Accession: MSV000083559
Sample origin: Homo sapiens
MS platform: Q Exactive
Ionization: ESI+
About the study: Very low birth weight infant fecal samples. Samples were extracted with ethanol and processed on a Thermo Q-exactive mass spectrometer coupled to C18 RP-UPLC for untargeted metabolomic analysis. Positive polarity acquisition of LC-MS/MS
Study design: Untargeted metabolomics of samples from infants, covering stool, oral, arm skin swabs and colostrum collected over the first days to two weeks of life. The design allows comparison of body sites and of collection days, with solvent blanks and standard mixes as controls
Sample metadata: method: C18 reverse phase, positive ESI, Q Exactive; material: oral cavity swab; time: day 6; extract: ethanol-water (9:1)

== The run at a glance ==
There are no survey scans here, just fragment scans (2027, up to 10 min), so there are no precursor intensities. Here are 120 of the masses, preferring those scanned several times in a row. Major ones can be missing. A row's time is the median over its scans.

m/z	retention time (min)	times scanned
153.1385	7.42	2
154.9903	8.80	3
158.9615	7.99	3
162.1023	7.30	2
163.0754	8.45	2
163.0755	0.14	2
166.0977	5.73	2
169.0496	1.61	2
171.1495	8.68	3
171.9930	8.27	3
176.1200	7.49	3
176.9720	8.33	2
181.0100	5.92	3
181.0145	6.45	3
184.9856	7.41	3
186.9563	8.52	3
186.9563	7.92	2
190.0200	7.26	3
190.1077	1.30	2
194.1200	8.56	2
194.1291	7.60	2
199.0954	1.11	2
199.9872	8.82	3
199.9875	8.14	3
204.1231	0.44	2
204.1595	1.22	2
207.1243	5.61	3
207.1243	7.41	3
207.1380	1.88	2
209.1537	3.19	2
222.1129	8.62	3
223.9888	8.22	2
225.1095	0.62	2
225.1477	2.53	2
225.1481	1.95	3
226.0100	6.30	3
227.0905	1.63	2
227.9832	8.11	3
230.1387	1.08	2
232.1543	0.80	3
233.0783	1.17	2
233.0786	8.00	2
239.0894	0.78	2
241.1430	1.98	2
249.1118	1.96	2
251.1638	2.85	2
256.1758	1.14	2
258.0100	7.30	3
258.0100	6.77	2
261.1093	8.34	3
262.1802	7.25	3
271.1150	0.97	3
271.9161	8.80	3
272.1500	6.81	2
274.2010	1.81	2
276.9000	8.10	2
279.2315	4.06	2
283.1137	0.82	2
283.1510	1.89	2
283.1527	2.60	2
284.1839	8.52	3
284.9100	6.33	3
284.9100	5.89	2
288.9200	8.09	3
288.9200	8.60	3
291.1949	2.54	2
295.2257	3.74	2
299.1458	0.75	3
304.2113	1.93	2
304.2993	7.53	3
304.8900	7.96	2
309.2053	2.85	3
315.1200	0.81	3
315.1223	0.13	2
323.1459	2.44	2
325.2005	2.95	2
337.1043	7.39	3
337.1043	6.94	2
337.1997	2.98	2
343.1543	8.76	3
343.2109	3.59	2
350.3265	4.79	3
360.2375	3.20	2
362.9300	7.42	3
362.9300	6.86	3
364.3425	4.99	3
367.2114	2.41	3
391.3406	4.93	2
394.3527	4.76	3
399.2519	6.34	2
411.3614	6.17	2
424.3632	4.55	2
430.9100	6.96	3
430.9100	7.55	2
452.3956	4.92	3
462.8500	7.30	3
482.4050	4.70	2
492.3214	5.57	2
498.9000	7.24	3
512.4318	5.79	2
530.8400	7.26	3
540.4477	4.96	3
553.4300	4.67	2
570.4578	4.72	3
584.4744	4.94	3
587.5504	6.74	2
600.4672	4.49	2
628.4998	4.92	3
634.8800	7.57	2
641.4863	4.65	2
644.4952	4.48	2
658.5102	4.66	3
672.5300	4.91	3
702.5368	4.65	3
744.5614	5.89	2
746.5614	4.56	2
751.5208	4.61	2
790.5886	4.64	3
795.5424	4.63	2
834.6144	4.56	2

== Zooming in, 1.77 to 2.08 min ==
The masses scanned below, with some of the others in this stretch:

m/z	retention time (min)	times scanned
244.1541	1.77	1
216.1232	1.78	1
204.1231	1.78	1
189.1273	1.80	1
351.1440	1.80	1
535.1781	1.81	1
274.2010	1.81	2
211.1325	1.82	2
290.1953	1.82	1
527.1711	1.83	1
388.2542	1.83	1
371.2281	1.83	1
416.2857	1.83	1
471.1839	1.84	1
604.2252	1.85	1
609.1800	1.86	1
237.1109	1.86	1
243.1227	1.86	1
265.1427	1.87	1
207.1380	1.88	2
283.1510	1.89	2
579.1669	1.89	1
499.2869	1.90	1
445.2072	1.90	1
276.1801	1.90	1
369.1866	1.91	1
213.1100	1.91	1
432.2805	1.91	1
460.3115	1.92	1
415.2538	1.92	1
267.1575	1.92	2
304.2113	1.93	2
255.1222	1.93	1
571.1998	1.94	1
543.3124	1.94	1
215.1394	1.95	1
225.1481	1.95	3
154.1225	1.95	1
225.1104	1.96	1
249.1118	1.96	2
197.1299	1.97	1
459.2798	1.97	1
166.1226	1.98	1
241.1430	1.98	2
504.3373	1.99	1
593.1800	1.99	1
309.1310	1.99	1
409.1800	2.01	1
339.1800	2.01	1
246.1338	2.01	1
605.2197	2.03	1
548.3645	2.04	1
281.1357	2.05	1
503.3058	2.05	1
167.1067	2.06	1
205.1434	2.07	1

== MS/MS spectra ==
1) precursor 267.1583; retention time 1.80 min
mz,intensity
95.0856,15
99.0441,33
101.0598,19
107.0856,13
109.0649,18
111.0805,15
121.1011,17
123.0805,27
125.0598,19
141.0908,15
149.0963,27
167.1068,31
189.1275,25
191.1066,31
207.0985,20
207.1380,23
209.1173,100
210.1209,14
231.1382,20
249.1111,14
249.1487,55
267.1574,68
The ion is C15H23O4+. Estimated probability 1.00.
Annotated peaks: 267.1574: C15H23O4+ precursor | 249.1487: C15H21O3+ (H2O lost) | 231.1382: C15H19O2+ (2 H2O lost) | 209.1173: C12H17O3+ (C3H6O lost) | 207.1380: C13H19O2+ (C2H4O2 lost) | 191.1066: C12H15O2+ (C3H8O2 lost) | 189.1275: C13H17O+ (C2H6O3 lost) | 167.1068: C10H15O2+ | 149.0963: C10H13O+ | 141.0908: C8H13O2+ | 125.0598: C7H9O2+ | 123.0805: C8H11O+ | 121.1011: C9H13+ | 111.0805: C7H11O+ | 109.0649: C7H9O+ | 107.0856: C8H11+ | 101.0598: C5H9O2+ | 99.0441: C5H7O2+ | 95.0856: C7H11+

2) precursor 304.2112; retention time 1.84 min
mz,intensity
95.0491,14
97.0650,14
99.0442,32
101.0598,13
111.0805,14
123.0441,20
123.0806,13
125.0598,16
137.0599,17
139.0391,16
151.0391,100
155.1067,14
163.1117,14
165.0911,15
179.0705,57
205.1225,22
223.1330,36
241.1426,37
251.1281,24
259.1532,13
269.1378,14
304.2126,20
Losses from the precursor: C2H7N to 259.1532. No formula scored well. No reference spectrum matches.

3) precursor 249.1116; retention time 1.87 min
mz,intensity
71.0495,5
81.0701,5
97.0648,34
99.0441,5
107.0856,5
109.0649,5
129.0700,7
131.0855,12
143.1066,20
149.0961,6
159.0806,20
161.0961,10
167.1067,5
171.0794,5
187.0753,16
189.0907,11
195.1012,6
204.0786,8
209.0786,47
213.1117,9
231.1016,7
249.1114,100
Ion formula probably C14H17O4+. Estimated probability 0.63.
Annotated peaks: 249.1114: C14H17O4+ precursor | 231.1016: C14H15O3+ (H2O lost) | 204.0786: C12H12O3+• | 195.1012: C11H15O3+ (C3H2O lost) | 189.0907: C12H13O2+ (C2H4O2 lost) | 187.0753: C12H11O2+ (C2H6O2 lost) | 171.0794: C12H11O+ (C2H6O3 lost) | 167.1067: C10H15O2+ (C4H2O2 lost) | 161.0961: C11H13O+ (C3H4O3 lost) | 159.0806: C11H11O+ (C3H6O3 lost) | 149.0961: C10H13O+ | 131.0855: C10H11+ | 129.0700: C10H9+ | 109.0649: C7H9O+ | 107.0856: C8H11+ | 99.0441: C5H7O2+ | 97.0648: C6H9O+ | 81.0701: C6H9+ | 71.0495: C4H7O+

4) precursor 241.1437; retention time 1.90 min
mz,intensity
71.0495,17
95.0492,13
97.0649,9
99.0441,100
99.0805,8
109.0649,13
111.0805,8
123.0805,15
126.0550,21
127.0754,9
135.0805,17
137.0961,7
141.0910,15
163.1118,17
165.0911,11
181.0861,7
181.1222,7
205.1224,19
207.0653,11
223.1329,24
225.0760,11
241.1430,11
The ion is C13H21O4+. Estimated probability 0.99.
Annotated peaks: 241.1430: C13H21O4+ precursor | 223.1329: C13H19O3+ (H2O lost) | 205.1224: C13H17O2+ (2 H2O lost) | 181.1222: C11H17O2+ (C2H4O2 lost) | 181.0861: C10H13O3+ (C3H8O lost) | 165.0911: C10H13O2+ (C3H8O2 lost) | 163.1118: C11H15O+ (C2H6O3 lost) | 141.0910: C8H13O2+ | 137.0961: C9H13O+ | 135.0805: C9H11O+ | 127.0754: C7H11O2+ | 123.0805: C8H11O+ | 111.0805: C7H11O+ | 109.0649: C7H9O+ | 99.0805: C6H11O+ | 99.0441: C5H7O2+ | 97.0649: C6H9O+ | 95.0492: C6H7O+ | 71.0495: C4H7O+

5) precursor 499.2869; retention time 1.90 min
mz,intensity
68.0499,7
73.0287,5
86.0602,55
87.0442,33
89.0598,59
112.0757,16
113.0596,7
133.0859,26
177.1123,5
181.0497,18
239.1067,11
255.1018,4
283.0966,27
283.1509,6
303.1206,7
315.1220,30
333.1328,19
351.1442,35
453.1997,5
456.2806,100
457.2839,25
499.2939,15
Losses from the precursor: HNCO to 456.2806. Small ions: 89.0598 C4H9O2+, 87.0442 C4H7O2+, 86.0602 C4H8NO+, 68.0499 C4H6N+. Often a marker: 89.0598 (polyethylene glycol unit); isomers are possible. No formula scored well. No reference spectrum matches.

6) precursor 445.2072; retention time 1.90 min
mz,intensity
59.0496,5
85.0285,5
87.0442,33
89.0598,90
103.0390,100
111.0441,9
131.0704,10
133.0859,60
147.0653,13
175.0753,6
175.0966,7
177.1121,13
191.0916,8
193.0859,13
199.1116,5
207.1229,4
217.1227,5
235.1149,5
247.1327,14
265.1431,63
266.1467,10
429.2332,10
[M+H]+ of C21H32O10; a weak lead is dihydrophaseic acid 4-O-glucoside, CC(C=CC1(O)C2(C)COC1(C)CC(OC1OC(CO)C(O)C(O)C1O)C2)=CC(=O)O or something close to it. Estimated probability 0.57.
Annotated peaks: 265.1431: C15H21O4+ | 247.1327: C15H19O3+ | 217.1227: C14H17O2+ | 207.1229: C9H19O5+ | 199.1116: C14H15O+ | 193.0859: C11H13O3+ | 191.0916: C8H15O5+ | 177.1121: C8H17O4+ | 175.0966: C8H15O4+ | 175.0753: C11H11O2+ | 147.0653: C6H11O4+ | 133.0859: C6H13O3+ | 131.0704: C6H11O3+ | 111.0441: C6H7O2+ | 103.0390: C4H7O3+ | 89.0598: C4H9O2+ | 87.0442: C4H7O2+ | 85.0285: C4H5O2+ | 59.0496: C3H7O+
Candidates for C21H32O10 [M+H]+, with the chance of each: dihydrophaseic acid 4-O-glucoside, CC(C=CC1(O)C2(C)COC1(C)CC(OC1OC(CO)C(O)C(O)C1O)C2)=CC(=O)O: 27% | something else: 73%

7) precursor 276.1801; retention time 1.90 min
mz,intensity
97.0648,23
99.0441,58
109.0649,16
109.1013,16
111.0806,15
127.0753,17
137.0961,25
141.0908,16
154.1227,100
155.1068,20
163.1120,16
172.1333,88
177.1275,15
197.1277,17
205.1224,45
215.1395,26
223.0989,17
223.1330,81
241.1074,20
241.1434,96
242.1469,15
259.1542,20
Ion formula probably C13H26NO5+. Estimated probability 0.78.
Annotated peaks: 259.1542: C13H23O5+ (NH3 lost) | 241.1434: C13H21O4+ (H2O + NH3 lost) | 223.1330: C13H19O3+ (2 H2O + NH3 lost) | 205.1224: C13H17O2+ | 177.1275: C12H17O+ | 172.1333: C9H18NO2+ | 163.1120: C11H15O+ | 155.1068: C9H15O2+ | 154.1227: C9H16NO+ | 141.0908: C8H13O2+ | 137.0961: C9H13O+ | 127.0753: C7H11O2+ | 111.0806: C7H11O+ | 109.1013: C8H13+ | 109.0649: C7H9O+ | 99.0441: C5H7O2+ | 97.0648: C6H9O+

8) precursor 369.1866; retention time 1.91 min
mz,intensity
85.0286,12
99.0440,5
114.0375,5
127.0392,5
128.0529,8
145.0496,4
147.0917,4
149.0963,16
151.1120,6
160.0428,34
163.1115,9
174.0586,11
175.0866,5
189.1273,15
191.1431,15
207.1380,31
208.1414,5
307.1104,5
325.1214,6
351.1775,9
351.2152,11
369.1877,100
Losses from the precursor: H2O to 351.1775. Small ions: 85.0286 C4H5O2+. Formula candidates: C18H29N2O4S+, score 0.12. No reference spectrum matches.

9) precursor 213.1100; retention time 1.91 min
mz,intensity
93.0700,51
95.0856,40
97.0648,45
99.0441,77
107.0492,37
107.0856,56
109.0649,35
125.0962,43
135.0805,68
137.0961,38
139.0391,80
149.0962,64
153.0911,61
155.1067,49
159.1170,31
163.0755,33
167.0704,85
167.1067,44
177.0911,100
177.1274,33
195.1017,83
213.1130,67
No formula scored well. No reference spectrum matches.

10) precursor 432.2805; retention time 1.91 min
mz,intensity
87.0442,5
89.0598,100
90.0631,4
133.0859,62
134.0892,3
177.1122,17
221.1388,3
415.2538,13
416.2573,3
Likely Nonaethylene glycol, OCCOCCOCCOCCOCCOCCOCCOCCOCCO (C18H38O10, [M+NH4]+). Estimated probability 0.88. Likely class: Organooxygen compounds.
Annotated peaks: 415.2538: C18H39O10+ (NH3 lost) | 177.1122: C8H17O4+ from *CCOCCOCCOCCO | 133.0859: C6H13O3+ from *CCOCCOCCO | 89.0598: C4H9O2+ from *CCOCCO | 87.0442: C4H7O2+
Candidates for C18H38O10 [M+NH4]+, with the chance of each: Nonaethylene glycol, OCCOCCOCCOCCOCCOCCOCCOCCOCCO: 88% | something else: 12%

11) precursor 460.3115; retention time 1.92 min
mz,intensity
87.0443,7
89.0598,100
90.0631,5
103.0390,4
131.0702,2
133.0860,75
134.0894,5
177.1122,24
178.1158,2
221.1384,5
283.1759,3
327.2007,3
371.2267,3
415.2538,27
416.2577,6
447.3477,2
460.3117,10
Tentatively PEG-10EO, CCOCCOCCOCCOCCOCCOCCOCCOCCOCCO (C20H42O10, [M+NH4]+). Estimated probability 0.55. Likely class: Organooxygen compounds.
Annotated peaks: 460.3117: C20H46NO10+ precursor | 415.2538: C18H39O10+ (C2H7N lost) | 221.1384: C10H21O5+ | 177.1122: C8H17O4+ | 133.0860: C6H13O3+ | 89.0598: C4H9O2+ | 87.0443: C4H7O2+
Candidates for C20H42O10 [M+NH4]+, with the chance of each: PEG-10EO, CCOCCOCCOCCOCCOCCOCCOCCOCCOCCO: 55% | something else: 45%

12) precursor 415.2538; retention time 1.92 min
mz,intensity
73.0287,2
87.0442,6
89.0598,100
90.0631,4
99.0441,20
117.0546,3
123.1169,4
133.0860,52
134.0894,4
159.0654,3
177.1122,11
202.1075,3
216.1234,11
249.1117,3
Appears at about the same time as scan 10, and the two masses fit one molecule, C18H38O10, as [M+NH4]+ there and [M+H]+ here. Likely Nonaethylene glycol, OCCOCCOCCOCCOCCOCCOCCOCCOCCO (C18H38O10, [M+H]+). Estimated probability 0.90. Likely class: Organooxygen compounds.
Annotated peaks: 177.1122: C8H17O4+ from *CCOCCOCCOCCO | 133.0860: C6H13O3+ from *CCOCCOCCO | 99.0441: C5H7O2+ | 89.0598: C4H9O2+ from *CCOCCO | 87.0442: C4H7O2+
Candidates for C18H38O10 [M+H]+, with the chance of each: Nonaethylene glycol, OCCOCCOCCOCCOCCOCCOCCOCCOCCO: 90% | something else: 10%

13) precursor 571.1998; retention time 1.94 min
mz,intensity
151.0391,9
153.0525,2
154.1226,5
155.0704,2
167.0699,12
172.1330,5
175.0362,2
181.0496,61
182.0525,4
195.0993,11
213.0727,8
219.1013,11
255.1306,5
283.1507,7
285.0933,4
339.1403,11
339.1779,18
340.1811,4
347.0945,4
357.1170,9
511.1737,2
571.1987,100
Ion C26H35O14+, likely [M+H]+ of C26H34O14; structure open. A better scan would help confirm this. Estimated probability 0.80.
Annotated peaks: 571.1987: C26H35O14+ precursor | 357.1170: C16H21O9+ | 339.1779: C18H27O6+ | 285.0933: C20H13O2+ | 219.1013: C13H15O3+ | 181.0496: C9H9O4+ | 167.0699: C9H11O3+ | 151.0391: C8H7O3+

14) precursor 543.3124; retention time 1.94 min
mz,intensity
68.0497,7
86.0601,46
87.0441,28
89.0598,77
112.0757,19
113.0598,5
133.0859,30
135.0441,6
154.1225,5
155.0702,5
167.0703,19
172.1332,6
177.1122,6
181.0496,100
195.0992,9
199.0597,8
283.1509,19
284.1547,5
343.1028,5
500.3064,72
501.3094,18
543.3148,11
Losses from the precursor: HNCO to 500.3064. Small ions: 89.0598 C4H9O2+, 87.0441 C4H7O2+, 86.0601 C4H8NO+, 68.0497 C4H6N+. Often a marker: 89.0598 (polyethylene glycol unit); isomers are possible. Formula candidates: C27H47N2O7S+, score 0.16. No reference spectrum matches.

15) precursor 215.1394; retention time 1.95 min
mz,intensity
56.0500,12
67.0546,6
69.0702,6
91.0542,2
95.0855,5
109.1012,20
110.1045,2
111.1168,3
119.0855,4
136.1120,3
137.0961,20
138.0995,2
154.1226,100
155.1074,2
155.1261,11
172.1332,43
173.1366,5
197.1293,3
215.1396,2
Likely Dethiobiotin, CC1NC(=O)NC1CCCCCC(=O)O (C10H18N2O3, [M+H]+). Estimated probability 0.78.
Annotated peaks: 215.1396: C10H19N2O3+ precursor | 172.1332: C9H18NO2+ (HNCO lost) | 154.1226: C9H16NO+ (CH3NO2 lost) | 137.0961: C9H13O+ (CH6N2O2 lost) | 119.0855: C9H11+ | 109.1012: C8H13+ | 95.0855: C7H11+ | 69.0702: C5H9+ | 67.0546: C5H7+ | 56.0500: C3H6N+
Candidates for C10H18N2O3 [M+H]+, with the chance of each: Dethiobiotin, CC1NC(=O)NC1CCCCCC(=O)O: 78% | something else: 22%

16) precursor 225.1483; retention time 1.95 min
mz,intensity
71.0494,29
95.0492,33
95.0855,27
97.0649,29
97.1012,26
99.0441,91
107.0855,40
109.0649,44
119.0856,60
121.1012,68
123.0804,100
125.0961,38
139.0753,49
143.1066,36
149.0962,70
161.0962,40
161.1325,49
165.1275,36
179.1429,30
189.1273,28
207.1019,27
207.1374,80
The ion is C13H21O3+. Estimated probability 1.00.
Annotated peaks: 207.1374: C13H19O2+ (H2O lost) | 189.1273: C13H17O+ (2 H2O lost) | 179.1429: C12H19O+ (CH2O2 lost) | 165.1275: C11H17O+ (C2H4O2 lost) | 161.1325: C12H17+ (CH2O2 + H2O lost) | 161.0962: C11H13O+ | 149.0962: C10H13O+ (C3H8O2 lost) | 143.1066: C8H15O2+ (C5H6O lost) | 139.0753: C8H11O2+ (C5H10O lost) | 125.0961: C8H13O+ | 123.0804: C8H11O+ | 121.1012: C9H13+ | 119.0856: C9H11+ | 109.0649: C7H9O+ | 107.0855: C8H11+ | 99.0441: C5H7O2+ | 97.1012: C7H13+ | 97.0649: C6H9O+ | 95.0855: C7H11+ | 95.0492: C6H7O+ | 71.0494: C4H7O+

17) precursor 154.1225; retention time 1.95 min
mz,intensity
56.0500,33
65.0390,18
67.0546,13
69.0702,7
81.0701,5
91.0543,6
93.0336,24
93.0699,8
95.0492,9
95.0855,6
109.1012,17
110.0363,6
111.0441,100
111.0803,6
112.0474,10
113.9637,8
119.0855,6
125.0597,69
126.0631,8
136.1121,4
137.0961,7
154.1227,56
The ion is C9H16NO+. Much of the strong signal is not assigned to this ion.

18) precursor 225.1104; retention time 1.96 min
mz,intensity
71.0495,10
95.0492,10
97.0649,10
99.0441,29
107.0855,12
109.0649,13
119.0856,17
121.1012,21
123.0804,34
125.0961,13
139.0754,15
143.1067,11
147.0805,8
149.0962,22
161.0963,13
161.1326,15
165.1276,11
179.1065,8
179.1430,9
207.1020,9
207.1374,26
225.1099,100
Small ions: 121.1012 C9H13+, 119.0856 C9H11+, 107.0855 C8H11+. No formula scored well. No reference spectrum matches.

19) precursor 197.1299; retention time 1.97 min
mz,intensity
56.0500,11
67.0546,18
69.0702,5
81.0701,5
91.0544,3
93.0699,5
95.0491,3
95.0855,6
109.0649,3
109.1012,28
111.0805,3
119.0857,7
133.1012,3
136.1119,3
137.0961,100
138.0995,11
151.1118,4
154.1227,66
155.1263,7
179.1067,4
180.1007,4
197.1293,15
Elutes with scan 15, and the two masses fit one molecule, C10H18N2O3, as [M+H]+ there and [M+H-H2O]+ here. That would make the ion C10H17N2O2+.
Annotated peaks: 197.1293: C10H17N2O2+ precursor | 154.1227: C9H16NO+ (HNCO lost) | 137.0961: C9H13O+ (CH4N2O lost) | 119.0857: C9H11+ (CH6N2O2 lost) | 109.1012: C8H13+ (C2H4N2O2 lost) | 95.0855: C7H11+ | 93.0699: C7H9+ | 81.0701: C6H9+ | 69.0702: C5H9+ | 67.0546: C5H7+ | 56.0500: C3H6N+

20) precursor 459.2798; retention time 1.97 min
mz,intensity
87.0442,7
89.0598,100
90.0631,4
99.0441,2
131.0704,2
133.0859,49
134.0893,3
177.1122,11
Likely decaethylene glycol, OCCOCCOCCOCCOCCOCCOCCOCCOCCOCCO (C20H42O11, [M+H]+). Estimated probability 0.78. Likely class: Organooxygen compounds.
Annotated peaks: 177.1122: C8H17O4+ from *CCOCCOCCOCCO | 133.0859: C6H13O3+ from *CCOCCOCCO | 89.0598: C4H9O2+ from *CCOCCO | 87.0442: C4H7O2+
Candidates for C20H42O11 [M+H]+, with the chance of each: decaethylene glycol, OCCOCCOCCOCCOCCOCCOCCOCCOCCOCCO: 78% | something else: 22%

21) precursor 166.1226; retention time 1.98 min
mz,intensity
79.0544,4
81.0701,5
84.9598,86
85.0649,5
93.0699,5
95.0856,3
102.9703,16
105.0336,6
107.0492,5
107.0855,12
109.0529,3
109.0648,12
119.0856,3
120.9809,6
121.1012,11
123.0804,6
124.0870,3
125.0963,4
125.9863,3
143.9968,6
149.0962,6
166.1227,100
The ion is C10H16NO+.

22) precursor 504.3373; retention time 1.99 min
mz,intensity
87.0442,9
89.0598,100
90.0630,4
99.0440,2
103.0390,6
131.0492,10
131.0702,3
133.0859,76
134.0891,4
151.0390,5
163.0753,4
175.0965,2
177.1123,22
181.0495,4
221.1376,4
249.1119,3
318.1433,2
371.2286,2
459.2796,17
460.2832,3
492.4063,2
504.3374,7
Tentatively CCOCCOCCOCCOCCOCCOCCOCCOCCOCCOCCO (C22H46O11, [M+NH4]+). Estimated probability 0.62. Likely class: Organooxygen compounds.
Annotated peaks: 504.3374: C22H50NO11+ precursor | 459.2796: C20H43O11+ (C2H7N lost) | 221.1376: C10H21O5+ | 177.1123: C8H17O4+ | 163.0753: C10H11O2+ | 151.0390: C8H7O3+ | 133.0859: C6H13O3+ | 131.0492: C9H7O+ | 103.0390: C4H7O3+ | 89.0598: C4H9O2+ | 87.0442: C4H7O2+
Candidates for C22H46O11 [M+NH4]+, with the chance of each: CCOCCOCCOCCOCCOCCOCCOCCOCCOCCOCCO: 62% | OCCOCCOCCOCCOCCCCOCCOCCOCCOCCOCCO: 3% | something else: 35%

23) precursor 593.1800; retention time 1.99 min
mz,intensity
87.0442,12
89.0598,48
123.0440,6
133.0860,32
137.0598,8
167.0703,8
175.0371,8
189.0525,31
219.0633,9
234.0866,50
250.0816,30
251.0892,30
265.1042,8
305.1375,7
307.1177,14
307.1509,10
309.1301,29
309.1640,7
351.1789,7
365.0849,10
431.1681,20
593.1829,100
Elutes with scan 13, and together they fit one molecule, C26H34O14, as [M+H]+ there and [M+Na]+ here. That would make the ion C26H34NaO14+.
Annotated peaks: 593.1829: C26H34NaO14+ precursor | 309.1640: C24H21+ | 309.1301: C14H22NaO6+ | 307.1509: C15H24NaO5+ | 265.1042: C12H18NaO5+ | 251.0892: C11H16NaO5+ | 250.0816: C11H15NaO5+• | 234.0866: C11H15NaO4+• | 219.0633: C10H12NaO4+ | 189.0525: C9H10NaO3+ | 175.0371: C8H8NaO3+ | 167.0703: C9H11O3+ | 137.0598: C8H9O2+ | 133.0860: C6H13O3+ | 123.0440: C7H7O2+ | 89.0598: C4H9O2+ | 87.0442: C4H7O2+
Candidates for C26H34O14 [M+Na]+, with the chance of each: COc1cc(C(=O)OCC2OC(Oc3c(OC)cc(CC(O)CO)cc3OC)C(O)C(O)C2O)cc(OC)c1O (in silico): 11% | something else: 89%

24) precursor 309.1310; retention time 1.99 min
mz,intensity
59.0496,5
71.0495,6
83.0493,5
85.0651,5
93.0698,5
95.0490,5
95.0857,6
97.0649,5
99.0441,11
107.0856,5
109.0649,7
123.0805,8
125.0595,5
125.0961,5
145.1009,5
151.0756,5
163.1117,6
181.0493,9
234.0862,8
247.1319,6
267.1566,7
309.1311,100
Ion formula probably C14H22NaO6+. A better scan would help confirm this. Estimated probability 0.76.
Annotated peaks: 309.1311: C14H22NaO6+ precursor | 247.1319: C13H20NaO3+ (CH2O3 lost) | 234.0862: C11H15NaO4+• | 181.0493: C9H9O4+ | 163.1117: C11H15O+ | 151.0756: C9H11O2+ | 145.1009: C11H13+ | 125.0961: C8H13O+ | 125.0595: C7H9O2+ | 123.0805: C8H11O+ | 109.0649: C7H9O+ | 107.0856: C8H11+ | 99.0441: C5H7O2+ | 97.0649: C6H9O+ | 95.0857: C7H11+ | 95.0490: C6H7O+ | 93.0698: C7H9+ | 85.0651: C5H9O+ | 83.0493: C5H7O+ | 71.0495: C4H7O+ | 59.0496: C3H7O+

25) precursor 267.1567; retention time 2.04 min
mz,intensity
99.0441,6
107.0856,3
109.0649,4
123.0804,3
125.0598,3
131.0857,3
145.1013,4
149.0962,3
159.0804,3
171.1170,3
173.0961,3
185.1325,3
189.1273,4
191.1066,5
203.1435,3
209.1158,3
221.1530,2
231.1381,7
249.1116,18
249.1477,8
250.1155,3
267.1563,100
Losses from the precursor: H2O to 249.1477. No formula scored well. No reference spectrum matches.

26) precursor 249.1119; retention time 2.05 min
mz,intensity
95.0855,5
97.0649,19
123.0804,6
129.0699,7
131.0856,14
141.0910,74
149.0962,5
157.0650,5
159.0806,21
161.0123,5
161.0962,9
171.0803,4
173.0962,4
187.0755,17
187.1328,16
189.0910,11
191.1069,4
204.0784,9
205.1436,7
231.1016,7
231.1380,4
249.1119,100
The ion is C14H17O4+. Estimated probability 1.00.
Annotated peaks: 249.1119: C14H17O4+ precursor | 231.1016: C14H15O3+ (H2O lost) | 204.0784: C12H12O3+• | 191.1069: C12H15O2+ (C2H2O2 lost) | 189.0910: C12H13O2+ (C2H4O2 lost) | 187.0755: C12H11O2+ (C2H6O2 lost) | 173.0962: C12H13O+ (C2H4O3 lost) | 171.0803: C12H11O+ (C2H6O3 lost) | 161.0962: C11H13O+ (C3H4O3 lost) | 159.0806: C11H11O+ (C3H6O3 lost) | 157.0650: C11H9O+ (C3H8O3 lost) | 149.0962: C10H13O+ | 141.0910: C8H13O2+ | 131.0856: C10H11+ | 129.0699: C10H9+ | 123.0804: C8H11O+ | 97.0649: C6H9O+ | 95.0855: C7H11+

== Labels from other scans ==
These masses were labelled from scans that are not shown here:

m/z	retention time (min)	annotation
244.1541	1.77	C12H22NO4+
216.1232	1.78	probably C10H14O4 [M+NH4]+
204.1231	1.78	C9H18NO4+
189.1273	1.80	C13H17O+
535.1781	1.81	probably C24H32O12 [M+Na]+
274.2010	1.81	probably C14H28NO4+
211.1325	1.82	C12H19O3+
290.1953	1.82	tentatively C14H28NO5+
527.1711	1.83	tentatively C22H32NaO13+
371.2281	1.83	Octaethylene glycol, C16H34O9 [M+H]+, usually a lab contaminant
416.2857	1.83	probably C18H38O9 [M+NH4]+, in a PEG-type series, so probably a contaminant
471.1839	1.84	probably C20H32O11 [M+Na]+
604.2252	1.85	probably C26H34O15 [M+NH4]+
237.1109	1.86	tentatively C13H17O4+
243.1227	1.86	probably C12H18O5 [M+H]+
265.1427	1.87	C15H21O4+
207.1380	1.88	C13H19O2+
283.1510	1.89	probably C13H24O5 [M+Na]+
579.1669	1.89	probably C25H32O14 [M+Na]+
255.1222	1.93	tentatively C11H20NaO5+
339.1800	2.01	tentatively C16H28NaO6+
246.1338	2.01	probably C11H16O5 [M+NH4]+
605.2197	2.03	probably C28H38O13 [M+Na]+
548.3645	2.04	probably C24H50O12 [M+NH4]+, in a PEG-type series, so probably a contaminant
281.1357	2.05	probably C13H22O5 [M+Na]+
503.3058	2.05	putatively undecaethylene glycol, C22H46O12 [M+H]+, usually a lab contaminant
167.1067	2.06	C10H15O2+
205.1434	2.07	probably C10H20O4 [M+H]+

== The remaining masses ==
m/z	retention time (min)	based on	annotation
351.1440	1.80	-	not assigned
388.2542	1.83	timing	probably [M+NH4]+ of the molecule that gives 371.2281 (Octaethylene glycol), usually a lab contaminant
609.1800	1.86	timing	probably [M+Na]+ of the molecule that gives 604.2252 (C26H34O15)
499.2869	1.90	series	likely a PEG-type polymer or detergent, one of a series with steps of C2H4O
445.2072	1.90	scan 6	tentatively dihydrophaseic acid 4-O-glucoside or an isomer, C21H32O10 [M+H]+
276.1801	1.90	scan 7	tentatively C13H26NO5+
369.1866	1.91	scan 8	not assigned
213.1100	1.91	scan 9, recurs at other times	not assigned (perhaps background, or a peak's tail)
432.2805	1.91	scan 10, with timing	probably [M+NH4]+ of the molecule that gives 415.2538 (likely Nonaethylene glycol), usually a lab contaminant
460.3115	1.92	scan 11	tentatively PEG-10EO, C20H42O10 [M+NH4]+, usually a lab contaminant
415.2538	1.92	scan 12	likely Nonaethylene glycol, C18H38O10 [M+H]+, usually a lab contaminant
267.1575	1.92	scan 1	C15H23O4+
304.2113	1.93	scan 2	not assigned
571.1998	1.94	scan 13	probably C26H34O14 [M+H]+
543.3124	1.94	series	likely a PEG-type polymer or detergent, one of a series with steps of C2H4O
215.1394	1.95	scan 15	likely Dethiobiotin, C10H18N2O3 [M+H]+
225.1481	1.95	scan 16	C13H21O3+
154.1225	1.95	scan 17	probably C9H16NO+ (the spectrum may be mixed)
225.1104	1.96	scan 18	not assigned
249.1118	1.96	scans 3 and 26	tentatively C14H17O4+
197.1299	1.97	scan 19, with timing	probably [M+H-H2O]+ of the molecule that gives 215.1394 (likely Dethiobiotin)
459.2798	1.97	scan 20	likely decaethylene glycol, C20H42O11 [M+H]+, usually a lab contaminant
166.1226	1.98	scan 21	probably C10H16NO+
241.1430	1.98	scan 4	C13H21O4+
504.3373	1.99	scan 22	tentatively CCOCCOCCOCCOCCOCCOCCOCCOCCOCCOCCO, C22H46O11 [M+NH4]+, usually a lab contaminant
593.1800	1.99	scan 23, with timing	probably [M+Na]+ of the molecule that gives 571.1998 (C26H34O14)
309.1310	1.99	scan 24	tentatively C14H22NaO6+
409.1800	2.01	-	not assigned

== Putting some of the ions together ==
- At 1.83 min, 2 masses probably come from one molecule, Octaethylene glycol (C16H34O9), usually a lab contaminant: 371.2281 [M+H]+ and 388.2542 [M+NH4]+.
- At 1.85 min, 2 masses probably come from one molecule, C26H34O15: 604.2252 [M+NH4]+ and 609.1800 [M+Na]+.
- At 1.92 min, 2 masses probably come from one molecule, likely Nonaethylene glycol (C18H38O10), usually a lab contaminant: 415.2538 [M+H]+ and 432.2805 [M+NH4]+.
- At 1.94 min, 2 masses probably come from one molecule, C26H34O14: 571.1998 [M+H]+ and 593.1800 [M+Na]+.
- At 1.95 min, 2 masses probably come from one molecule, likely Dethiobiotin (C10H18N2O3): 215.1394 [M+H]+ and 197.1299 [M+H-H2O]+.